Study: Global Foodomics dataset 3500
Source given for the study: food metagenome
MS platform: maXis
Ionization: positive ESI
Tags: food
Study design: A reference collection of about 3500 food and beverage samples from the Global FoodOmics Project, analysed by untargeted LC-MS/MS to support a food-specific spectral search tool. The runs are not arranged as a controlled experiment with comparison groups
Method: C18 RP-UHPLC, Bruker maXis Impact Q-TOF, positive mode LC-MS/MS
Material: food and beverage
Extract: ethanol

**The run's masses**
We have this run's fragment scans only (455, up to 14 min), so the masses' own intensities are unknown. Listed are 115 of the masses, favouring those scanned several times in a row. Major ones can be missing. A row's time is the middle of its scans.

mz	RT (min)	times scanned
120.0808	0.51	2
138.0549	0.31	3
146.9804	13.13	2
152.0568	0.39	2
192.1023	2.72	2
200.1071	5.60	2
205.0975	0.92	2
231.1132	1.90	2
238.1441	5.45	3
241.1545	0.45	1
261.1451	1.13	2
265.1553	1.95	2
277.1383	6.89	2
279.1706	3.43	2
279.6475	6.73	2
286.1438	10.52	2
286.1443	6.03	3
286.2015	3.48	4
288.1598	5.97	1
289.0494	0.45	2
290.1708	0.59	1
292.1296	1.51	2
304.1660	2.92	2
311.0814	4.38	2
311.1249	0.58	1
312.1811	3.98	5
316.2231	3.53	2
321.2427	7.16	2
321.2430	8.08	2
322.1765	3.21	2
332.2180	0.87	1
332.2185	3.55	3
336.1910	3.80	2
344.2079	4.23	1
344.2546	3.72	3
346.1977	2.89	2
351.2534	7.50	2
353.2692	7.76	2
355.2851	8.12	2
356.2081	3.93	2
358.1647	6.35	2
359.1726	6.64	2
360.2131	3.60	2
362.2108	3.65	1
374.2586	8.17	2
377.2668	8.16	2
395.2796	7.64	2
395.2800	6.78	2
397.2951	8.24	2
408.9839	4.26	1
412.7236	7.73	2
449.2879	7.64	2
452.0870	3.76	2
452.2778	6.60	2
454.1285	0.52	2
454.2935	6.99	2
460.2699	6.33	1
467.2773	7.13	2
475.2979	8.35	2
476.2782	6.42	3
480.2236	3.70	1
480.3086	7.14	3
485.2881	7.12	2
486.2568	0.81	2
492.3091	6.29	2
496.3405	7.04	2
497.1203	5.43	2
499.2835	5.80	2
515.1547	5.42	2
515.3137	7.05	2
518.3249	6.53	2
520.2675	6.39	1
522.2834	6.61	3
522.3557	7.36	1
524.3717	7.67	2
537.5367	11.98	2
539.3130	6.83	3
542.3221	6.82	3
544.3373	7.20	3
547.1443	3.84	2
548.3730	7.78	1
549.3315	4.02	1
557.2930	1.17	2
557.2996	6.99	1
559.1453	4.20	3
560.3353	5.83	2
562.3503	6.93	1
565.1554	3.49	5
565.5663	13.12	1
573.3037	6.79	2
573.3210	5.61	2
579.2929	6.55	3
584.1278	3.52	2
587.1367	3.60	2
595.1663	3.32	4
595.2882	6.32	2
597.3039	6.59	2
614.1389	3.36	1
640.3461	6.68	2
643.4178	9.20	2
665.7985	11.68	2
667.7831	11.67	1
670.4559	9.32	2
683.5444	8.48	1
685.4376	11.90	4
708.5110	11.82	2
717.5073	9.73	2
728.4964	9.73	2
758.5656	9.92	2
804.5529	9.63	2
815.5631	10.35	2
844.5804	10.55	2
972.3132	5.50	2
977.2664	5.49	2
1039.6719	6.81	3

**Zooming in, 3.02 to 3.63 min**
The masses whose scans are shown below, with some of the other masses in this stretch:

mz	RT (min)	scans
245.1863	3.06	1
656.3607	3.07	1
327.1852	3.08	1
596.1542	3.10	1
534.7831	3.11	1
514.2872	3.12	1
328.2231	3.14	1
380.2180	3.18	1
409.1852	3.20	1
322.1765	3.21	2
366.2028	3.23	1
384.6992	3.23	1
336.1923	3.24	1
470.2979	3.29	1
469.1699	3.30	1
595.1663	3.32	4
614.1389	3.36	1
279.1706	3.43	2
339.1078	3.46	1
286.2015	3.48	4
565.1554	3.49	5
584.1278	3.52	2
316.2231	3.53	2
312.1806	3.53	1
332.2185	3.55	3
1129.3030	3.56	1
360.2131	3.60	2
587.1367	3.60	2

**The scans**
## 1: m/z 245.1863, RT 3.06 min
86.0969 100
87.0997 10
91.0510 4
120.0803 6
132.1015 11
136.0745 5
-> [M+H]+ of C12H24N2O3; probably H-Ile-Leu-OH, CCC(C)C(N)C(=O)NC(CC(C)C)C(=O)O or a near isomer. Estimated probability 0.79.
Assigned peaks:
  132.1015 C6H14NO2+
  120.0803 C8H10N+
  91.0510 C2H7N2O2+
  86.0969 C5H12N+

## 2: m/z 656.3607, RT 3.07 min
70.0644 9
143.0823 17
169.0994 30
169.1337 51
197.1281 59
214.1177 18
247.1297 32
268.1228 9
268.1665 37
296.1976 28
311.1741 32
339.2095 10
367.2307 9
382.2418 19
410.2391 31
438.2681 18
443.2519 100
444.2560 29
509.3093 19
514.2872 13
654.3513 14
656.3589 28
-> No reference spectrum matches. Formula: undetermined. Low-mass fragments fit 169.1337 C9H17N2O+.

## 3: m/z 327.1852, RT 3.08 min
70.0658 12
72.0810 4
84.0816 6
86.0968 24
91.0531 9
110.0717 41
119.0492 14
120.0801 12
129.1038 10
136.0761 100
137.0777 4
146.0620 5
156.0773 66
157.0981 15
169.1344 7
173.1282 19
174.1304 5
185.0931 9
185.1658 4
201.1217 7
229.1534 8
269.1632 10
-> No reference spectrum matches. Candidate ion formulas, none certain: C15H27N4O2S+, score 0.13. Low-mass fragments fit 169.1344 C9H17N2O+, 136.0761 C8H10NO+, 86.0968 C5H12N+, 70.0658 C4H8N+.

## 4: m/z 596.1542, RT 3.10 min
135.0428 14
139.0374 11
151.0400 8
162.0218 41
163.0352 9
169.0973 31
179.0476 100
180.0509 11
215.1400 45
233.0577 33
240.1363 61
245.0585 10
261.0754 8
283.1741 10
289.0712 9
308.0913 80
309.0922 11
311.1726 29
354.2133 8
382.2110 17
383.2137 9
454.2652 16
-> Ion C25H30N3O12S+, likely [M+H]+ of C25H29N3O12S; structure open. A better scan would help confirm this. Estimated probability 0.88.
Assigned peaks:
  311.1726 C16H25NO5+•
  240.1363 C13H20O4+•
  215.1400 C10H19N2O3+
  169.0973 C8H13N2O2+
  163.0352 C4H7N2O5+
  162.0218 C5H8NO3S+
  151.0400 C8H7O3+
  139.0374 C5H5N3O2+•
  135.0428 C6H5N3O+•
Candidates for C25H29N3O12S [M+H]+, with the chance of each:
  NC(CCC(=O)NC(CSc1cc(C2Oc3cc(O)cc(O)c3CC2O)cc(O)c1O)C(=O)NCC(=O)O)C(=O)O (in silico), p=0.07
  NC(CCC(=O)NC(CSc1c(C2Oc3cc(O)cc(O)c3CC2O)ccc(O)c1O)C(=O)NCC(=O)O)C(=O)O (in silico), p=0.06
  not listed, p=0.87

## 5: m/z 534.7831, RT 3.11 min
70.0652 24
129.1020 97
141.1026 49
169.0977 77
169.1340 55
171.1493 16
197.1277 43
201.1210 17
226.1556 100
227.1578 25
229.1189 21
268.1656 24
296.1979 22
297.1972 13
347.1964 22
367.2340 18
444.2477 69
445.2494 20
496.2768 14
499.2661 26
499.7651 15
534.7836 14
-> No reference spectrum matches. Formula: undetermined. Low-mass fragments fit 171.1493 C9H19N2O+, 169.1340 C9H17N2O+, 169.0977 C8H13N2O2+, 141.1026 C7H13N2O+, 129.1020 C6H13N2O+, 70.0652 C4H8N+.

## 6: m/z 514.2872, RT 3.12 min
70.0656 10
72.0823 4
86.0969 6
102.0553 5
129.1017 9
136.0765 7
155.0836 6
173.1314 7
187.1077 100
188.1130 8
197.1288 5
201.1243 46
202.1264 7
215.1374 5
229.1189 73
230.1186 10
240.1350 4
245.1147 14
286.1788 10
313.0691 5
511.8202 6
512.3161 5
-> Ion formula probably C23H40N5O8+. Estimated probability 0.63.
Assigned peaks:
  230.1186 C14H16NO2+
  229.1189 C10H17N2O4+
  201.1243 C9H17N2O3+
  197.1288 C10H17N2O2+
  187.1077 C8H15N2O3+
  136.0765 C8H10NO+
  129.1017 C6H13N2O+
  102.0553 C4H8NO2+
  86.0969 C5H12N+
  70.0656 C4H8N+

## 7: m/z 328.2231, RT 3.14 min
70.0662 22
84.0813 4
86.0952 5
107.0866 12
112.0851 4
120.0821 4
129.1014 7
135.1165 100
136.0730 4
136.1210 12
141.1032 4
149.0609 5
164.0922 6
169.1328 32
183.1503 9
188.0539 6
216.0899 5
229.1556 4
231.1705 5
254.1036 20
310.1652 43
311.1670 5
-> Ion C16H30N3O4+, likely [M+H]+ of C16H29N3O4; structure open. A better scan would help confirm this. Estimated probability 0.93.
Assigned peaks:
  231.1705 C11H23N2O3+ (C5H7NO lost)
  183.1503 C10H19N2O+
  169.1328 C9H17N2O+
  164.0922 C6H14NO4+
  141.1032 C7H13N2O+
  135.1165 C10H15+
  129.1014 C6H13N2O+
  107.0866 C8H11+
  84.0813 C5H10N+
  70.0662 C4H8N+
Candidates for C16H29N3O4 [M+H]+, with the chance of each:
  Leu-Pro-Val, CC(C)CC(N)C(=O)N1CCCC1C(=O)NC(C(=O)O)C(C)C, p=0.25
  Ile-Pro-Val, CCC(C)C(N)C(=O)N1CCCC1C(=O)NC(C(=O)O)C(C)C, p=0.20
  not listed, p=0.55

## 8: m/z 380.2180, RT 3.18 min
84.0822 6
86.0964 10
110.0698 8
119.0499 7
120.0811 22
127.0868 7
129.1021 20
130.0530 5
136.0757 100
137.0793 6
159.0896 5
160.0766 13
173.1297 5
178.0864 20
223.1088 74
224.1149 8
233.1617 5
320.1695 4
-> Ion formula probably C19H30N3O5+. Estimated probability 0.70.
Assigned peaks:
  223.1088 C11H15N2O3+
  178.0864 C10H12NO2+
  160.0766 C10H10NO+
  136.0757 C8H10NO+
  129.1021 C6H13N2O+
  127.0868 C6H11N2O+
  120.0811 C8H10N+
  119.0499 C8H7O+
  86.0964 C5H12N+

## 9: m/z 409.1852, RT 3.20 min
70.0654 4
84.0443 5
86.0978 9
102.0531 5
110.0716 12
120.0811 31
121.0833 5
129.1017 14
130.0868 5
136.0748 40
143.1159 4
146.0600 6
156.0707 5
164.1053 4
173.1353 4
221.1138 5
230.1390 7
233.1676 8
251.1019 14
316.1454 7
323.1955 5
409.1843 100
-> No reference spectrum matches. Formula: undetermined. Low-mass fragments fit 130.0868 C6H12NO2+, 120.0811 C8H10N+, 110.0716 C5H8N3+, 84.0443 C4H6NO+, 70.0654 C4H8N+.

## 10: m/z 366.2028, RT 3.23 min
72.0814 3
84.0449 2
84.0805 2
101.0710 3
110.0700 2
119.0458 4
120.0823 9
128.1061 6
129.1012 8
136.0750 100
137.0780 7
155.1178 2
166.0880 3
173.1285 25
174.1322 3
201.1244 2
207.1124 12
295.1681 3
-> Ion C18H28N3O5+, likely [M+H]+ of C18H27N3O5; structure open. Estimated probability 1.00.
Assigned peaks:
  207.1124 C11H15N2O2+
  173.1285 C8H17N2O2+
  136.0750 C8H10NO+
Candidates for C18H27N3O5 [M+H]+, with the chance of each:
  Ala-Tyr-Leu, CC(C)CC(NC(=O)C(Cc1ccc(O)cc1)NC(=O)C(C)N)C(=O)O, p=0.05
  Ala-Tyr-Ile, CCC(C)C(NC(=O)C(Cc1ccc(O)cc1)NC(=O)C(C)N)C(=O)O, p=0.04
  Tyr-Ala-Leu, CC(C)CC(NC(=O)C(C)NC(=O)C(N)Cc1ccc(O)cc1)C(=O)O, p=0.04
  not listed, p=0.87

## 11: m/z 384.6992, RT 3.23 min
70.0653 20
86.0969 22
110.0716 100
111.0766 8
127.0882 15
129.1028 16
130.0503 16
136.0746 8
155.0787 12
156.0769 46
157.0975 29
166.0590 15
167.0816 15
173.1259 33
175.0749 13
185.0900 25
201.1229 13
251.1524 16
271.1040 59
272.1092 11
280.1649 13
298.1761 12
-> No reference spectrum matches. Formula: undetermined. Low-mass fragments fit 167.0816 C8H11N2O2+, 157.0975 C7H13N2O2+, 156.0769 C6H10N3O2+, 130.0503 C5H8NO3+, 129.1028 C6H13N2O+, 110.0716 C5H8N3+, 86.0969 C5H12N+, 70.0653 C4H8N+.

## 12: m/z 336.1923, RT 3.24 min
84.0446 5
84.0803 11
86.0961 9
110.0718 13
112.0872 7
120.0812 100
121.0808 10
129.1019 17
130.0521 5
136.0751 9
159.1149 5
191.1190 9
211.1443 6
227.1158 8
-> Ion C17H26N3O4+, likely [M+H]+ of C17H25N3O4; structure open. Estimated probability 0.96.
Assigned peaks:
  211.1443 C11H19N2O2+
  191.1190 C11H15N2O+
  136.0751 C8H10NO+
  129.1019 C6H13N2O+
  120.0812 C8H10N+
  112.0872 C5H10N3+
  110.0718 C5H8N3+
  86.0961 C5H12N+
  84.0803 C5H10N+
  84.0446 C4H6NO+
Candidates for C17H25N3O4 [M+H]+, with the chance of each:
  Phe-Leu-Gly, CC(C)CC(NC(=O)C(N)Cc1ccccc1)C(=O)NCC(=O)O, p=0.11
  Phe-Ile-Gly, CCC(C)C(NC(=O)C(N)Cc1ccccc1)C(=O)NCC(=O)O, p=0.10
  not listed, p=0.79

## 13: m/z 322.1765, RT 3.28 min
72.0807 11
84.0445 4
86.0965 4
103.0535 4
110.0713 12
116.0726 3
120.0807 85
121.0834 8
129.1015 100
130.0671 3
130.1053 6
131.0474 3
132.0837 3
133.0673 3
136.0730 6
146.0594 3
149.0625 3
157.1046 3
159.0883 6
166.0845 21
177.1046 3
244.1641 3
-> Tentatively Val-Gly-Phe, CC(C)C(N)C(=O)NCC(=O)NC(Cc1ccccc1)C(=O)O or a related isomer (C16H23N3O4, [M+H]+). A better scan would help confirm this. Estimated probability 0.62.
Assigned peaks:
  129.1015 C6H13N2O+
  120.0807 C8H10N+
  110.0713 C5H8N3+
  86.0965 C5H12N+
  72.0807 C4H10N+

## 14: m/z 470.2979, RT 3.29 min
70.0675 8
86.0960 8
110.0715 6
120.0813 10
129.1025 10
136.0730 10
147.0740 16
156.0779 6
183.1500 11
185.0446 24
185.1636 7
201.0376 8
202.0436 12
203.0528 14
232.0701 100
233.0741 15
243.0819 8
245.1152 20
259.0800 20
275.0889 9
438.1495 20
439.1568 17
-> Ion C22H40N5O6+, likely [M+H]+ of C22H39N5O6; structure open. Estimated probability 0.89. Likely class: Polypeptides. A better scan would help confirm this.
Assigned peaks:
  259.0800 C9H13N3O6+•
  245.1152 C13H15N3O2+•
  232.0701 C8H12N2O6+•
  185.0446 C8H9O5+
  183.1500 C10H19N2O+
  129.1025 C6H13N2O+
  120.0813 C8H10N+
  110.0715 C5H8N3+
  86.0960 C5H12N+

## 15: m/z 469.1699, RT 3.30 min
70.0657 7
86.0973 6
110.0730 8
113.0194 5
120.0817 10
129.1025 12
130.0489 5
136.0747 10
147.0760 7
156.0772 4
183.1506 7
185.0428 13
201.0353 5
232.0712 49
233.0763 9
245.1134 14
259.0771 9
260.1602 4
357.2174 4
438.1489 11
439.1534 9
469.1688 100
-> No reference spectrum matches. Formula: undetermined. Low-mass fragments fit 156.0772 C6H10N3O2+, 147.0760 C5H11N2O3+, 129.1025 C6H13N2O+, 70.0657 C4H8N+.

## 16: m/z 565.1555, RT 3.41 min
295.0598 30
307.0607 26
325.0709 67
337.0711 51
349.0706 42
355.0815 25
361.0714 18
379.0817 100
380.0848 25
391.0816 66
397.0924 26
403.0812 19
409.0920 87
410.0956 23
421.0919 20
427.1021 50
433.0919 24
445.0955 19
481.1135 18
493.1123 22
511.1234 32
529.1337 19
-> The ion is C26H29O14+. Estimated probability 1.00.
Assigned peaks:
  529.1337 C26H25O12+ (2 H2O lost)
  511.1234 C26H23O11+ (3 H2O lost)
  493.1123 C26H21O10+
  481.1135 C25H21O10+
  433.0919 C24H17O8+
  427.1021 C22H19O9+
  421.0919 C23H17O8+
  403.0812 C23H15O7+
  397.0924 C21H17O8+
  355.0815 C19H15O7+
  337.0711 C19H13O6+
  325.0709 C18H13O6+
  307.0607 C18H11O5+
  295.0598 C17H11O5+

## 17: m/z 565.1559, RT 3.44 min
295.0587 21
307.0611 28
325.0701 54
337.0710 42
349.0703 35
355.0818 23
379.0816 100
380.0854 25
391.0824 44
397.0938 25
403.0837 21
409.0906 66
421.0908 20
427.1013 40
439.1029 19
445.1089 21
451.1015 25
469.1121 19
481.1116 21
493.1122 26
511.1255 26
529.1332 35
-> The ion is C26H29O14+.

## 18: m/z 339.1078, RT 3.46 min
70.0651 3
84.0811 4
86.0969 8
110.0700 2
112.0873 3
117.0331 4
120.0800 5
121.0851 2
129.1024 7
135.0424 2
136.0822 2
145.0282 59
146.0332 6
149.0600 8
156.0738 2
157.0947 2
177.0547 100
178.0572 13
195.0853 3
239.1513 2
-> Ion C16H19O8+, likely [M+H-H2O]+ of C16H20O9; structure open. A better scan would help confirm this. Estimated probability 0.74.
Assigned peaks:
  177.0547 C10H9O3+
  149.0600 C9H9O2+
  145.0282 C9H5O2+
Candidates for C16H20O9 [M+H-H2O]+, with the chance of each:
  HY-N2723, COc1cc(C=CC(=O)OCC2OC(O)C(O)C(O)C2O)ccc1O, p=0.17
  Feruloyl Hexoside, COc1cc(C=CC(=O)OC2OC(CO)C(O)C(O)C2O)ccc1O, p=0.13
  not listed, p=0.70

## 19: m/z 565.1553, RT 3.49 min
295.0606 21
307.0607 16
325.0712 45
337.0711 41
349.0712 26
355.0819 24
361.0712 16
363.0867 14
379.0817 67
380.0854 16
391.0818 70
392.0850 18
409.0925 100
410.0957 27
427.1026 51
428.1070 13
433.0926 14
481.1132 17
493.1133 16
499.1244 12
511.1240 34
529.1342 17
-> The ion is C26H29O14+.

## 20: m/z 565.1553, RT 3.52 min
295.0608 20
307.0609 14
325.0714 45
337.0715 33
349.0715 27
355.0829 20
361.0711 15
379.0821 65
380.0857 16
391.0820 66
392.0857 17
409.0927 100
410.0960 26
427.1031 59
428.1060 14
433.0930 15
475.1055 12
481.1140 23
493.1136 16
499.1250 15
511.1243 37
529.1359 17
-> The ion is C26H29O14+.

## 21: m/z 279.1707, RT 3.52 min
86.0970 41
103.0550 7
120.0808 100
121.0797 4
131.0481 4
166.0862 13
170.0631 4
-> Tentatively H-Phe-Leu-OH, CC(C)CC(NC(=O)C(N)Cc1ccccc1)C(=O)O or a related isomer (C15H22N2O3, [M+H]+). Estimated probability 0.55.
Assigned peaks:
  166.0862 C9H12NO2+
  120.0808 C8H10N+
  103.0550 C8H7+
  86.0970 C5H12N+

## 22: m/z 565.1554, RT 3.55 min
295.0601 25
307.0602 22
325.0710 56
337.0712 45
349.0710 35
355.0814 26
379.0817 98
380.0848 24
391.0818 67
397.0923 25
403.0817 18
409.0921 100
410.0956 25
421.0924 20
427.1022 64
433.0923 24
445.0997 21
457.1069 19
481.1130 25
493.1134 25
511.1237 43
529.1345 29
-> The ion is C26H29O14+. Estimated probability 1.00.
Assigned peaks:
  529.1345 C26H25O12+ (2 H2O lost)
  511.1237 C26H23O11+ (3 H2O lost)
  493.1134 C26H21O10+
  481.1130 C25H21O10+
  445.0997 C18H21O13+
  433.0923 C24H17O8+
  427.1022 C22H19O9+
  421.0924 C23H17O8+
  403.0817 C23H15O7+
  397.0923 C21H17O8+
  355.0814 C19H15O7+
  337.0712 C19H13O6+
  325.0710 C18H13O6+
  307.0602 C18H11O5+
  295.0601 C17H11O5+

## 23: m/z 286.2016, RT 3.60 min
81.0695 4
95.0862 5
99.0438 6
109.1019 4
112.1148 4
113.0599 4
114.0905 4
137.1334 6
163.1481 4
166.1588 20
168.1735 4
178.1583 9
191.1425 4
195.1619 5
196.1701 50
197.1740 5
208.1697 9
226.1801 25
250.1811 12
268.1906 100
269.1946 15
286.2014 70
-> The ion is C15H28NO4+. Estimated probability 0.98.
Assigned peaks:
  286.2014 precursor
  268.1906 C15H26NO3+ (H2O lost)
  250.1811 C15H24NO2+ (2 H2O lost)
  226.1801 C13H24NO2+ (C2H4O2 lost)
  208.1697 C13H22NO+ (C2H6O3 lost)
  196.1701 C12H22NO+ (C3H6O3 lost)
  191.1425 C13H19O+
  178.1583 C12H20N+
  166.1588 C11H20N+
  163.1481 C12H19+
  137.1334 C10H17+
  114.0905 C6H12NO+
  113.0599 C6H9O2+
  99.0438 C5H7O2+
  95.0862 C7H11+
  81.0695 C6H9+

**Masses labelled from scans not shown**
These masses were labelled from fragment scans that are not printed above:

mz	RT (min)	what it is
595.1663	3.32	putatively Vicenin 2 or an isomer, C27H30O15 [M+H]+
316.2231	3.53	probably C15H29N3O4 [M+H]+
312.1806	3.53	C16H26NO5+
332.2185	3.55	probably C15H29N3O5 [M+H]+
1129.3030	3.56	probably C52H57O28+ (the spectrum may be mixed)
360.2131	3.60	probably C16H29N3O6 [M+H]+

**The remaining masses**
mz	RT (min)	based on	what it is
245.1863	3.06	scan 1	likely H-Ile-Leu-OH or an isomer, C12H24N2O3 [M+H]+
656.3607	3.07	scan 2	unknown
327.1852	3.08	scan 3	unknown
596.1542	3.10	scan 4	probably C25H29N3O12S [M+H]+
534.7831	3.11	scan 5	unknown
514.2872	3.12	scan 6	tentatively C23H40N5O8+
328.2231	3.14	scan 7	probably C16H29N3O4 [M+H]+
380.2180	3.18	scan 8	tentatively C19H30N3O5+
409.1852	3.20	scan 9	unknown
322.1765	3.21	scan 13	tentatively Val-Gly-Phe or an isomer, C16H23N3O4 [M+H]+
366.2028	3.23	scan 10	probably C18H27N3O5 [M+H]+
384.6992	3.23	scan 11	unknown
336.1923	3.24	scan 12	probably C17H25N3O4 [M+H]+
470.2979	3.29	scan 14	probably C22H39N5O6 [M+H]+
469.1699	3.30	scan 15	unknown
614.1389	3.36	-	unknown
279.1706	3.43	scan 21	tentatively H-Phe-Leu-OH or an isomer, C15H22N2O3 [M+H]+
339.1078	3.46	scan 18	probably C16H20O9 [M+H-H2O]+
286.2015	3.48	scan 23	C15H28NO4+
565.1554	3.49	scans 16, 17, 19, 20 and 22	C26H29O14+
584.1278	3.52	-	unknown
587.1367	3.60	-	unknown